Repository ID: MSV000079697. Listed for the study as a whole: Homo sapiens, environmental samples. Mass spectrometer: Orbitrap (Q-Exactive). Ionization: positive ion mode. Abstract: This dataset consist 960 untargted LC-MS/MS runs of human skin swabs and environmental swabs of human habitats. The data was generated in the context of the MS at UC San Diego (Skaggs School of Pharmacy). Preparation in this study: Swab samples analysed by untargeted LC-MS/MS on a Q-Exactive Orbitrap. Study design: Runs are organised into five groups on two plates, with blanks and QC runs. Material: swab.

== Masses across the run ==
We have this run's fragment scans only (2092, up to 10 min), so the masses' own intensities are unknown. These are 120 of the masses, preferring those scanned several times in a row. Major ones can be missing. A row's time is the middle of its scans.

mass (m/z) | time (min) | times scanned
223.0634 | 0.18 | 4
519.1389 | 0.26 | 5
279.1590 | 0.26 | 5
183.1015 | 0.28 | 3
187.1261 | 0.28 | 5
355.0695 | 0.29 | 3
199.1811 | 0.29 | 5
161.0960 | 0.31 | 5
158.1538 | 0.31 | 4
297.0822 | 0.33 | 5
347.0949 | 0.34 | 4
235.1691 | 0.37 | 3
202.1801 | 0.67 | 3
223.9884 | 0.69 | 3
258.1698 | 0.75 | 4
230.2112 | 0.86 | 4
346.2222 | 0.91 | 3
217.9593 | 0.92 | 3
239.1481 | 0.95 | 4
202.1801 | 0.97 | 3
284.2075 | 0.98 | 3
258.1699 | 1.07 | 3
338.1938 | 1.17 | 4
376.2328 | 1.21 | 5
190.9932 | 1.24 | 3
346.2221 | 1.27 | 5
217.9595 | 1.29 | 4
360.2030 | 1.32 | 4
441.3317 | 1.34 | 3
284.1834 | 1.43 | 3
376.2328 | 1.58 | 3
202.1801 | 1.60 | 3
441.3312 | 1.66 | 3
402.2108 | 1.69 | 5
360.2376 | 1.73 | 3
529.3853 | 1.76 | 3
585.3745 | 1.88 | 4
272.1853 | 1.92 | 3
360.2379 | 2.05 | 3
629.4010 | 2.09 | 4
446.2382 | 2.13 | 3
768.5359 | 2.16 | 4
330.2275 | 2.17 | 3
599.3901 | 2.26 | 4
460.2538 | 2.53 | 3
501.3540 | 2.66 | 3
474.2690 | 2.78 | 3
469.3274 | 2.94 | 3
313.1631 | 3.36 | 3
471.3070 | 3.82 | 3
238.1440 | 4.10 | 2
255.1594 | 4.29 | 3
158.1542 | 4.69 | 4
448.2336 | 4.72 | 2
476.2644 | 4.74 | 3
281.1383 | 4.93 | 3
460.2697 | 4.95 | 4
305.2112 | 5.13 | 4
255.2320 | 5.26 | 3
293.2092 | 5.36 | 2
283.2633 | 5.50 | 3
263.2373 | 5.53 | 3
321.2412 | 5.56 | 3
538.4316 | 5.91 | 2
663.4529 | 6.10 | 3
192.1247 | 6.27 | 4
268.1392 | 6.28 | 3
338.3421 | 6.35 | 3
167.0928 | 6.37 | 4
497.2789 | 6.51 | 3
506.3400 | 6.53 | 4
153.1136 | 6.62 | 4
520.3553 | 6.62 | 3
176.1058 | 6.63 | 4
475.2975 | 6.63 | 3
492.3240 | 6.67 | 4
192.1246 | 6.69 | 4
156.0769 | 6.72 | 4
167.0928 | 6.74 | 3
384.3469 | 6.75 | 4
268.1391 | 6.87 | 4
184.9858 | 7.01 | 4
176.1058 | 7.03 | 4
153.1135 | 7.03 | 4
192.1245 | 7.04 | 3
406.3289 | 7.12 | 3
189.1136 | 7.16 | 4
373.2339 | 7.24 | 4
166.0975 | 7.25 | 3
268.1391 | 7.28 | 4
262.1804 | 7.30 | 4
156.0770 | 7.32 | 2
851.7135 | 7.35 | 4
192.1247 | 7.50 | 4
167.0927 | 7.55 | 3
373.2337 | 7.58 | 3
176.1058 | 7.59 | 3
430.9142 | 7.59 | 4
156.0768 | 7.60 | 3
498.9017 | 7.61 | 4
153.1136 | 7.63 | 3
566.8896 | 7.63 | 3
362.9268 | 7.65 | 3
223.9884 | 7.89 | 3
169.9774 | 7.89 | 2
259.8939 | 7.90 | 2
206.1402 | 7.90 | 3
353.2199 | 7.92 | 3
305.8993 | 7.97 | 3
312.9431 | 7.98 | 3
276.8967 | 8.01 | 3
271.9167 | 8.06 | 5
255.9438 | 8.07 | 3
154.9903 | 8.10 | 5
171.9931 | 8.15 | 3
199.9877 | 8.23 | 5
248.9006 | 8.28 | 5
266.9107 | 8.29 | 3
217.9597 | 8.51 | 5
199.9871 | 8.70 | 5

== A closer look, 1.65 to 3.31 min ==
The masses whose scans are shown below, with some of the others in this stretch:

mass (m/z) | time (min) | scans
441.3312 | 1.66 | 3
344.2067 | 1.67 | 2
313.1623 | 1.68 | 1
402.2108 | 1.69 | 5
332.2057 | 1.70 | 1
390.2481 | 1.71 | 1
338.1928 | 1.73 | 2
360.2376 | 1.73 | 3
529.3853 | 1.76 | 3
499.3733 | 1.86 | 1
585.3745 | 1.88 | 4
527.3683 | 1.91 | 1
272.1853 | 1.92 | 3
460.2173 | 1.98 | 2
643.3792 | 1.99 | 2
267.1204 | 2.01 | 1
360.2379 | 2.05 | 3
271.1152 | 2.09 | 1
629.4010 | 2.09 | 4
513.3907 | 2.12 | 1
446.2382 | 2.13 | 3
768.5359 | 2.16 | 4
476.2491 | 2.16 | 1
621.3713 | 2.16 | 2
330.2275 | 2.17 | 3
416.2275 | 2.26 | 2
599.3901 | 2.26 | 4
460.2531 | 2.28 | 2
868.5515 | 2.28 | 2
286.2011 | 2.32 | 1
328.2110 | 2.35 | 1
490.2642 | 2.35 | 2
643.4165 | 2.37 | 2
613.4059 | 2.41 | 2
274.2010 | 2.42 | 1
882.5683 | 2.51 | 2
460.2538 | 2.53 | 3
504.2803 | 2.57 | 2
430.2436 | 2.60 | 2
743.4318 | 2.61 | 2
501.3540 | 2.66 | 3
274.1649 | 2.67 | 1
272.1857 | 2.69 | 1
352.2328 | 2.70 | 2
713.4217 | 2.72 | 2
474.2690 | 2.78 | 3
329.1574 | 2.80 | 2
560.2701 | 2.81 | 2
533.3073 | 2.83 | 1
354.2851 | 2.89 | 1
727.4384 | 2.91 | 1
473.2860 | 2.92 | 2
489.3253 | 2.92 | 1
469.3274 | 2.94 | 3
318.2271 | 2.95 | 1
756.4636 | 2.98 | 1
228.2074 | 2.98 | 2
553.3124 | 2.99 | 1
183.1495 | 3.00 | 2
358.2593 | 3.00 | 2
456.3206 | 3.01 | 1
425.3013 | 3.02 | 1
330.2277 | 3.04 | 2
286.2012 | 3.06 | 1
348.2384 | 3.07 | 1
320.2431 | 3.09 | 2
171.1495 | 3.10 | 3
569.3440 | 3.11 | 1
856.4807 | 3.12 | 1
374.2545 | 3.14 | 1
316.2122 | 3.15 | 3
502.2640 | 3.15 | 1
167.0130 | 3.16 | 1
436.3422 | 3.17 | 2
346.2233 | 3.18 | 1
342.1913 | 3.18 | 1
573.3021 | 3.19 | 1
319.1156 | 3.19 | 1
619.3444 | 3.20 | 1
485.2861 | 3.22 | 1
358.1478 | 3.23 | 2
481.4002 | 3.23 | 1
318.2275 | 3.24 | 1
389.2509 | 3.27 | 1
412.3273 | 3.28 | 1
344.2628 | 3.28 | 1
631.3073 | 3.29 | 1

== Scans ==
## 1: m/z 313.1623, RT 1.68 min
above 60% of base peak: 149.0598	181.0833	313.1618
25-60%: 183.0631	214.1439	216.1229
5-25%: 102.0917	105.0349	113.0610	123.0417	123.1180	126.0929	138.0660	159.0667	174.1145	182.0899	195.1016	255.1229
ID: Tentative composition C14H26NaO6+. A better scan would help confirm this.
Assigned peaks:
- m/z 113.0610 C6H9O2+
- m/z 123.0417 C5H8NaO2+
- m/z 149.0598 C9H9O2+
- m/z 159.0667 C7H11O4+
- m/z 181.0833 C8H14NaO3+
- m/z 183.0631 C7H12NaO4+
- m/z 195.1016 C11H15O3+
- m/z 313.1618 C14H26NaO6+ (precursor)

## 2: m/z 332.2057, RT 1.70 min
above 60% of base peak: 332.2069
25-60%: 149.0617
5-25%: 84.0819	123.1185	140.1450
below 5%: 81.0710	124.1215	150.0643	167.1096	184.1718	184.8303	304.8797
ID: Tentative composition C16H30NO6+. A better scan would help confirm this.

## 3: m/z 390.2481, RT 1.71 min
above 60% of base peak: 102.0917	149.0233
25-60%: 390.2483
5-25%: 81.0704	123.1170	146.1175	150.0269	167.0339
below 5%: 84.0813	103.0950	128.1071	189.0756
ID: C19H36NO7+; most likely C19H35NO7 as [M+H]+. No structure assigned.
Chance of each structure for C19H35NO7 [M+H]+:
- CC1(C)CC(OC(=O)CCC(=O)OCCOCCO)CC(C)(C)N1CCO (in silico): 0.16
- none of these: 0.84
Assigned peaks:
- m/z 81.0704 C6H9+
- m/z 84.0813 C5H10N+
- m/z 102.0917 C5H12NO+
- m/z 146.1175 C7H16NO2+
- m/z 149.0233 C8H5O3+
- m/z 167.0339 C8H7O4+
- m/z 189.0756 C8H13O5+
- m/z 390.2483 C19H36NO7+ (precursor)

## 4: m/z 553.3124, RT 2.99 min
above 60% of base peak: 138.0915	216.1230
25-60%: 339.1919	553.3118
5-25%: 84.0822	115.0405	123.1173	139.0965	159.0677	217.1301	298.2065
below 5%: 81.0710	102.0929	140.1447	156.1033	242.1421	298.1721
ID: By mass alone: 159.0677 C8H7N4+, 138.0915 C8H12NO+.

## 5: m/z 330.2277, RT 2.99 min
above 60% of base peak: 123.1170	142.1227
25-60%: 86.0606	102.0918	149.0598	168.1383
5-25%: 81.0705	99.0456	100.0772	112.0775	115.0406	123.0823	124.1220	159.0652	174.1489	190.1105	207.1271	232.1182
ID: Tentative composition C17H32NO5+. A better scan would help confirm this.
Assigned peaks:
- m/z 81.0705 C6H9+
- m/z 86.0606 C4H8NO+
- m/z 102.0918 C5H12NO+
- m/z 142.1227 C8H16NO+
- m/z 149.0598 C9H9O2+
- m/z 159.0652 C7H11O4+
- m/z 168.1383 C10H18NO+
- m/z 174.1489 C9H20NO2+
- m/z 232.1182 C10H18NO5+ (loss of C7H14)

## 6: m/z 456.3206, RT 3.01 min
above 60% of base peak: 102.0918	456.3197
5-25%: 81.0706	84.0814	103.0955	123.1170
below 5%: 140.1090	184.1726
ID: By mass alone: 102.0918 C5H12NO+, 84.0814 C5H10N+, 81.0706 C6H9+.

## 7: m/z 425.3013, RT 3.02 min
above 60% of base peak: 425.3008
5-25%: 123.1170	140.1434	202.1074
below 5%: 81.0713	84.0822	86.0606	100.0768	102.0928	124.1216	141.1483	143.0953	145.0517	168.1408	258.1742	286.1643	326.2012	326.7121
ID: Tentative composition C23H41N2O5+.
Chance of each structure for C23H40N2O5 [M+H]+:
- CC1(C)CC(OC(=O)C(CC=O)C(=O)OC2CC(C)(C)NC(C)(C)C2)CC(C)(C)N1: 0.14
- CC(=O)C(C(=O)OC1CC(C)(C)NC(C)(C)C1)C(=O)OC1CC(C)(C)NC(C)(C)C1: 0.14
- none of these: 0.72
Assigned peaks:
- m/z 86.0606 C4H8NO+
- m/z 100.0768 C5H10NO+
- m/z 140.1434 C9H18N+
- m/z 202.1074 C9H16NO4+
- m/z 425.3008 C23H41N2O5+ (precursor)

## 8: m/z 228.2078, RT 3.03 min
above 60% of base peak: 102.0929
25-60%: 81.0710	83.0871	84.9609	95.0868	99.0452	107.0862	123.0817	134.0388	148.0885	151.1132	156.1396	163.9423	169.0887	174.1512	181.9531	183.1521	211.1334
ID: Tentative composition C12H26N3O+. A better scan would help confirm this.

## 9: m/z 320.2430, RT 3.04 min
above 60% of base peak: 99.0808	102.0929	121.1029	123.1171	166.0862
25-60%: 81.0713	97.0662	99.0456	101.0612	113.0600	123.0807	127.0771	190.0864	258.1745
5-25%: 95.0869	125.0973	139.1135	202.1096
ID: Tentative composition C16H34NO5+.

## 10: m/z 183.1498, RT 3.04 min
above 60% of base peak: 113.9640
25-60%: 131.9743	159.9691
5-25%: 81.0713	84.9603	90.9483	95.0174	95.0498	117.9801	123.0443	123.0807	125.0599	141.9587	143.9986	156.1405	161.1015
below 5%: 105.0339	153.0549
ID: Tentative composition C10H19N2O+. A better scan would help confirm this. Much of the strong signal is not assigned to this ion.

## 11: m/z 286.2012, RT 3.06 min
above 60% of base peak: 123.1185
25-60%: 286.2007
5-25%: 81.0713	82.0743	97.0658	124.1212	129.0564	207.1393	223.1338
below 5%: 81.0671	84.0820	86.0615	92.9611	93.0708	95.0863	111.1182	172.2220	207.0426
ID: Ion formula C15H28NO4+; adduct and structure open. A better scan would help confirm this. Much of the strong signal is not assigned to this ion.

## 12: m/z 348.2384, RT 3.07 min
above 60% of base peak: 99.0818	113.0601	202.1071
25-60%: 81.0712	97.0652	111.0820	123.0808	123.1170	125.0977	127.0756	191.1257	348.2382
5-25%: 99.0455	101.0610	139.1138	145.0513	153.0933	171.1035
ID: Tentative composition C17H34NO6+. Another ion of the same compound would help confirm this.

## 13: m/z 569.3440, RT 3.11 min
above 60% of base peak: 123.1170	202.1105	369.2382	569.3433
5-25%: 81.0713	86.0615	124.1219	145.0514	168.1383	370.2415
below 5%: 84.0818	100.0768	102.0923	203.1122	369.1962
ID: By mass alone: 145.0514 C7H5N4+.

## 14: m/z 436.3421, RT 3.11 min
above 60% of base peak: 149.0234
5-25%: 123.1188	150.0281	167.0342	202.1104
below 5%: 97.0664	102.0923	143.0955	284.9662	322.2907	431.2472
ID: C26H46NO4+; most likely C26H42O4 as [M+NH4]+. No structure assigned. Class: Benzene and substituted derivatives. A better scan would help confirm this.
Chance of each structure for C26H42O4 [M+NH4]+:
- Dinonyl phthalate, CCCCCCCCCOC(=O)c1ccccc1C(=O)OCCCCCCCCC: 0.05
- bis[(2R)-nonan-2-yl] benzene-1,4-dicarboxylate, CCCCCCCC(C)OC(=O)c1ccc(C(=O)OC(C)CCCCCCC)cc1: 0.03
- dinonan-2-yl benzene-1,3-dicarboxylate, CCCCCCCC(C)OC(=O)c1cccc(C(=O)OC(C)CCCCCCC)c1: 0.03
- Di(2,6-dimethyl-4-heptyl) phthalate, CC(C)CC(CC(C)C)OC(=O)c1ccccc1C(=O)OC(CC(C)C)CC(C)C: 0.03
- none of these: 0.86
Assigned peaks:
- m/z 149.0234 C8H5O3+
- m/z 167.0342 C8H7O4+

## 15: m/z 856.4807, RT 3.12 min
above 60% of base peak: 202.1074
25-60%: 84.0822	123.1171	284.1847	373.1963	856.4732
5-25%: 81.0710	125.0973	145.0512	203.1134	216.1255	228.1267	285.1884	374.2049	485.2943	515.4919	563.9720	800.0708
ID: By mass alone: 145.0512 C7H5N4+.

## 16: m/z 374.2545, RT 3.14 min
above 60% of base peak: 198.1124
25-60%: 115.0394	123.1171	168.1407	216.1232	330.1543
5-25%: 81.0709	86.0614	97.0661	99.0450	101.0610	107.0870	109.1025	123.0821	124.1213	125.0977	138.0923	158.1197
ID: Ion formula C19H36NO6+; adduct and structure open. A better scan would help confirm this.
Assigned peaks:
- m/z 81.0709 C6H9+
- m/z 97.0661 C6H9O+
- m/z 99.0450 C5H7O2+
- m/z 101.0610 C5H9O2+
- m/z 109.1025 C8H13+
- m/z 115.0394 C5H7O3+
- m/z 198.1124 C10H16NO3+
- m/z 216.1232 C10H18NO4+

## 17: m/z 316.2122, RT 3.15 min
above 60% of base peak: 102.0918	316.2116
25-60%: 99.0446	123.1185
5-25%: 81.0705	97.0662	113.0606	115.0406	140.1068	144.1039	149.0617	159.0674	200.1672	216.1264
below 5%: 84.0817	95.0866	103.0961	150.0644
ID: Tentative composition C16H30NO5+.
Assigned peaks:
- m/z 81.0705 C6H9+
- m/z 95.0866 C7H11+
- m/z 99.0446 C5H7O2+
- m/z 113.0606 C6H9O2+
- m/z 316.2116 C16H30NO5+ (precursor)

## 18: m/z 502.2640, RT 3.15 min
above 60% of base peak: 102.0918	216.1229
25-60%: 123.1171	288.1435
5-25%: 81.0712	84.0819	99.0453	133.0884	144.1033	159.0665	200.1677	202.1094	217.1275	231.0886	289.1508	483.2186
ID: By mass alone: 102.0918 C5H12NO+.

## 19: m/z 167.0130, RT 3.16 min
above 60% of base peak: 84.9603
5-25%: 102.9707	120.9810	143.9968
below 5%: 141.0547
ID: Likely inorganic or metal-containing ion.

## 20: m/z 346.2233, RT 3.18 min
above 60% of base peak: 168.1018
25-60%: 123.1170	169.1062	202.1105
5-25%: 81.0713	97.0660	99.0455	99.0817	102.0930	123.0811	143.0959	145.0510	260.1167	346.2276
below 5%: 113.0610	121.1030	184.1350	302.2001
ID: Ion formula C17H32NO6+; adduct and structure open. A better scan would help confirm this.
Assigned peaks:
- m/z 97.0660 C6H9O+
- m/z 99.0817 C6H11O+
- m/z 113.0610 C6H9O2+
- m/z 123.0811 C8H11O+
- m/z 145.0510 C6H9O4+
- m/z 168.1018 C9H14NO2+
- m/z 346.2276 C17H32NO6+ (precursor)

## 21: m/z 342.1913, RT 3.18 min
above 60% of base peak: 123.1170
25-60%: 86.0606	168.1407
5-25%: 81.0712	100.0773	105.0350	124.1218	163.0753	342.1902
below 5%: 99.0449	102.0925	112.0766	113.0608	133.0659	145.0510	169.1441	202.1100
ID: Tentative composition C17H28NO6+.
Assigned peaks:
- m/z 81.0712 C6H9+
- m/z 86.0606 C4H8NO+
- m/z 102.0925 C5H12NO+
- m/z 133.0659 C9H9O+
- m/z 163.0753 C10H11O2+
- m/z 342.1902 C17H28NO6+ (precursor)

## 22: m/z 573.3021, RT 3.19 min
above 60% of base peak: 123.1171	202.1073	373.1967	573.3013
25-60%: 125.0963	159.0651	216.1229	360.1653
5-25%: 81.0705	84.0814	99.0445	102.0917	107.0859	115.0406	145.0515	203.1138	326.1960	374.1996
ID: By mass alone: 145.0515 C7H5N4+, 125.0963 C8H13O+, 107.0859 C8H11+, 102.0917 C5H12NO+, 99.0445 C5H7O2+, 84.0814 C5H10N+, 81.0705 C6H9+.

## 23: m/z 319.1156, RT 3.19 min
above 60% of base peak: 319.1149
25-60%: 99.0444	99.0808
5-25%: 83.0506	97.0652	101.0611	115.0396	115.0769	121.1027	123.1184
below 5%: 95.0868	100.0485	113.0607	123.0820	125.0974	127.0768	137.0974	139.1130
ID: C15H20NaO6+; most likely C15H20O6 as [M+Na]+. No structure assigned. Another ion of the same compound would help confirm this.
Assigned peaks:
- m/z 95.0868 C7H11+
- m/z 97.0652 C6H9O+
- m/z 99.0444 C5H7O2+
- m/z 99.0808 C6H11O+
- m/z 113.0607 C6H9O2+
- m/z 115.0396 C5H7O3+
- m/z 125.0974 C8H13O+
- m/z 127.0768 C7H11O2+
- m/z 137.0974 C9H13O+
- m/z 139.1130 C9H15O+
- m/z 319.1149 C15H20NaO6+ (precursor)

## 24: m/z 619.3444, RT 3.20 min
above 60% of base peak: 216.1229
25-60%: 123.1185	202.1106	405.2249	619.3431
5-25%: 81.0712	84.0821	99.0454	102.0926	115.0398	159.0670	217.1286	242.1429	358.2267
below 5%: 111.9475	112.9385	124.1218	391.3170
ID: By mass alone: 159.0670 C8H7N4+, 115.0398 C5H7O3+.

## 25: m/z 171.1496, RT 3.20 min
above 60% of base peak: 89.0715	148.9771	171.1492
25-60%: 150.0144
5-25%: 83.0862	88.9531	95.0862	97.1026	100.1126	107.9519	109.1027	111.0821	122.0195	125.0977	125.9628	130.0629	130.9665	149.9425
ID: Tentative composition C9H19N2O+.

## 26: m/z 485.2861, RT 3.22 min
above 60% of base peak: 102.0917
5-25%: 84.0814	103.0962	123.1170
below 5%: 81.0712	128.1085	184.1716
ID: By mass alone: 102.0917 C5H12NO+, 84.0814 C5H10N+. Tentative formulas, best first: C24H41N2O8+, score 0.26.

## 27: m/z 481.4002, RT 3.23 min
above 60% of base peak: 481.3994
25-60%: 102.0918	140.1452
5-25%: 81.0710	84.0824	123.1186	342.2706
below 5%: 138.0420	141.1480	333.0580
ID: Tentative composition C28H53N2O4+.

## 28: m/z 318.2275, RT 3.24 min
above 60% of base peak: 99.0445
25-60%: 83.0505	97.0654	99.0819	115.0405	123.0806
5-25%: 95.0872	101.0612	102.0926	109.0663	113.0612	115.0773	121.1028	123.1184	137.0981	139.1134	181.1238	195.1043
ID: Ion formula C16H32NO5+; adduct and structure open. A better scan would help confirm this.

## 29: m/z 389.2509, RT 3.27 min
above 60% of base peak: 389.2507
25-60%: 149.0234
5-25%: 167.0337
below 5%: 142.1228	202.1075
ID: Tentative composition C18H38NaO7+. Another ion of the same compound would help confirm this.

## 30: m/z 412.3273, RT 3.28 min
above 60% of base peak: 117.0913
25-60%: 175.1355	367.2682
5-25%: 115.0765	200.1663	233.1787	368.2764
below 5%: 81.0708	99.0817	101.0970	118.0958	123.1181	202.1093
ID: Tentative composition C20H46NO7+.
Assigned peaks:
- m/z 99.0817 C6H11O+
- m/z 101.0970 C6H13O+
- m/z 115.0765 C6H11O2+
- m/z 117.0913 C6H13O2+
- m/z 175.1355 C12H17N+•

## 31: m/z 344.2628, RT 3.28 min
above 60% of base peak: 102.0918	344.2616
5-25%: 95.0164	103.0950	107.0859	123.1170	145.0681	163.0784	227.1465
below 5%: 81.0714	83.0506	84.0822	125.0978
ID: By mass alone: 107.0859 C8H11+, 102.0918 C5H12NO+.

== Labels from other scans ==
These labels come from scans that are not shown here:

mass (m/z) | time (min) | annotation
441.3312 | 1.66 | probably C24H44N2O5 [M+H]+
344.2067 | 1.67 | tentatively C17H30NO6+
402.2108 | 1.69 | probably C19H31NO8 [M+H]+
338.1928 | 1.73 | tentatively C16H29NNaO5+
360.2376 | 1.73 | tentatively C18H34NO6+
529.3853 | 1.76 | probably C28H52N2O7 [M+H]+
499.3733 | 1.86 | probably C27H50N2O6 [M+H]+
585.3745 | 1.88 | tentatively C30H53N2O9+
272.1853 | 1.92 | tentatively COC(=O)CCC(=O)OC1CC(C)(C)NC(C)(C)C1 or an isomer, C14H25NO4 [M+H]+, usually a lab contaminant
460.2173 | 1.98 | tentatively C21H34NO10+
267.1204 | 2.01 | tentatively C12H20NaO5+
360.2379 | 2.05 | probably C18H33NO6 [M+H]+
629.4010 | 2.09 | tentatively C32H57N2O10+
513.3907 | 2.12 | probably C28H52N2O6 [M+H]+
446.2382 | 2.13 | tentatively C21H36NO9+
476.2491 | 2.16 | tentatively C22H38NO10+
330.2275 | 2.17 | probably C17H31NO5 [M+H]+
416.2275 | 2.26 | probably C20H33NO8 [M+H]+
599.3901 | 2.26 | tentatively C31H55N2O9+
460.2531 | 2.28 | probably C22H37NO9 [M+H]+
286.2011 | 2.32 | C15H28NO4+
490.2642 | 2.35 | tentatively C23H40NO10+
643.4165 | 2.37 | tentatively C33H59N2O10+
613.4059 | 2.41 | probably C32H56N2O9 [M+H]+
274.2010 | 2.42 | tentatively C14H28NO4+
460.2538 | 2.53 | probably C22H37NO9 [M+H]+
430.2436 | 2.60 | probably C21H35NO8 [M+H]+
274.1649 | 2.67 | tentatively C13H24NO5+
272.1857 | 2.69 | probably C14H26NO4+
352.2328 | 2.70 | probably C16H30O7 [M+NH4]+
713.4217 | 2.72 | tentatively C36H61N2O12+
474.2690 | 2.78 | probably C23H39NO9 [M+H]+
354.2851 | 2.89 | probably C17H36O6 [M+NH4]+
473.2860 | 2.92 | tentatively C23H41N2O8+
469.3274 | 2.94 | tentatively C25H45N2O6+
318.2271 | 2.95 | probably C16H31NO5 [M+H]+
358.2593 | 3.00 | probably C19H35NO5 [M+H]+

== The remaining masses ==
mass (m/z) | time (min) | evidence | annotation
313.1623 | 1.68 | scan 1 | tentatively C14H26NaO6+
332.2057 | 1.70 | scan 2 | tentatively C16H30NO6+
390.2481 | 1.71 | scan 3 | probably C19H35NO7 [M+H]+
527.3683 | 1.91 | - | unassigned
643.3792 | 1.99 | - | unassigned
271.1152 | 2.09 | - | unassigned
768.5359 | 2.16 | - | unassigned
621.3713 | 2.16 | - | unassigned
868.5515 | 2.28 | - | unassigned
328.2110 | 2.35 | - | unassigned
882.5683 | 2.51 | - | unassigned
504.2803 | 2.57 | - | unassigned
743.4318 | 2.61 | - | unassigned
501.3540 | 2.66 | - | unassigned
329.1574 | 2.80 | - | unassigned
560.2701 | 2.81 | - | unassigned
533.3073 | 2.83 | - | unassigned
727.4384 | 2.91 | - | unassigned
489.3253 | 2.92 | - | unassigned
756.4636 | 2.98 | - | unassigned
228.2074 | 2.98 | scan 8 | tentatively C12H26N3O+
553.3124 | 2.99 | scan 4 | unassigned
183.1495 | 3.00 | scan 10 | tentatively C10H19N2O+ (the spectrum may be mixed)
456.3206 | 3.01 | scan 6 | unassigned
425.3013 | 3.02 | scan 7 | tentatively C23H41N2O5+
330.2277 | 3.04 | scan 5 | tentatively C17H32NO5+
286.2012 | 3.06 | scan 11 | probably C15H28NO4+ (the spectrum may be mixed)
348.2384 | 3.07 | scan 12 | tentatively C17H34NO6+
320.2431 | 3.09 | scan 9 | tentatively C16H34NO5+
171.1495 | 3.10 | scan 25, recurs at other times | tentatively C9H19N2O+ (perhaps background, or a peak's tail)
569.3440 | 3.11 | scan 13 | unassigned
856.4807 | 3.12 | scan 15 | unassigned
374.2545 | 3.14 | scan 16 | probably C19H36NO6+
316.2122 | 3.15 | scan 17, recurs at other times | tentatively C16H30NO5+ (perhaps background, or a peak's tail)
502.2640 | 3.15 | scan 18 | unassigned
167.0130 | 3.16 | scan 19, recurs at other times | probably an inorganic or metal-containing ion (perhaps background, or a peak's tail)
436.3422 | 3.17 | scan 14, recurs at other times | probably C26H42O4 [M+NH4]+ (perhaps background, or a peak's tail)
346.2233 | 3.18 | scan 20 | probably C17H32NO6+
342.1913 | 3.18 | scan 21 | tentatively C17H28NO6+
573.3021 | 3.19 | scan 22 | unassigned
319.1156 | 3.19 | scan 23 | probably C15H20O6 [M+Na]+
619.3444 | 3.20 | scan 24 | unassigned
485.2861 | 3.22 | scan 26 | unassigned
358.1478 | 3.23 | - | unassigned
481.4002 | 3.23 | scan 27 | tentatively C28H53N2O4+
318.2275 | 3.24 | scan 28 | probably C16H32NO5+
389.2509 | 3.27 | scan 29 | tentatively C18H38NaO7+
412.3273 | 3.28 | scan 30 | tentatively C20H46NO7+
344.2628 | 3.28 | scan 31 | unassigned
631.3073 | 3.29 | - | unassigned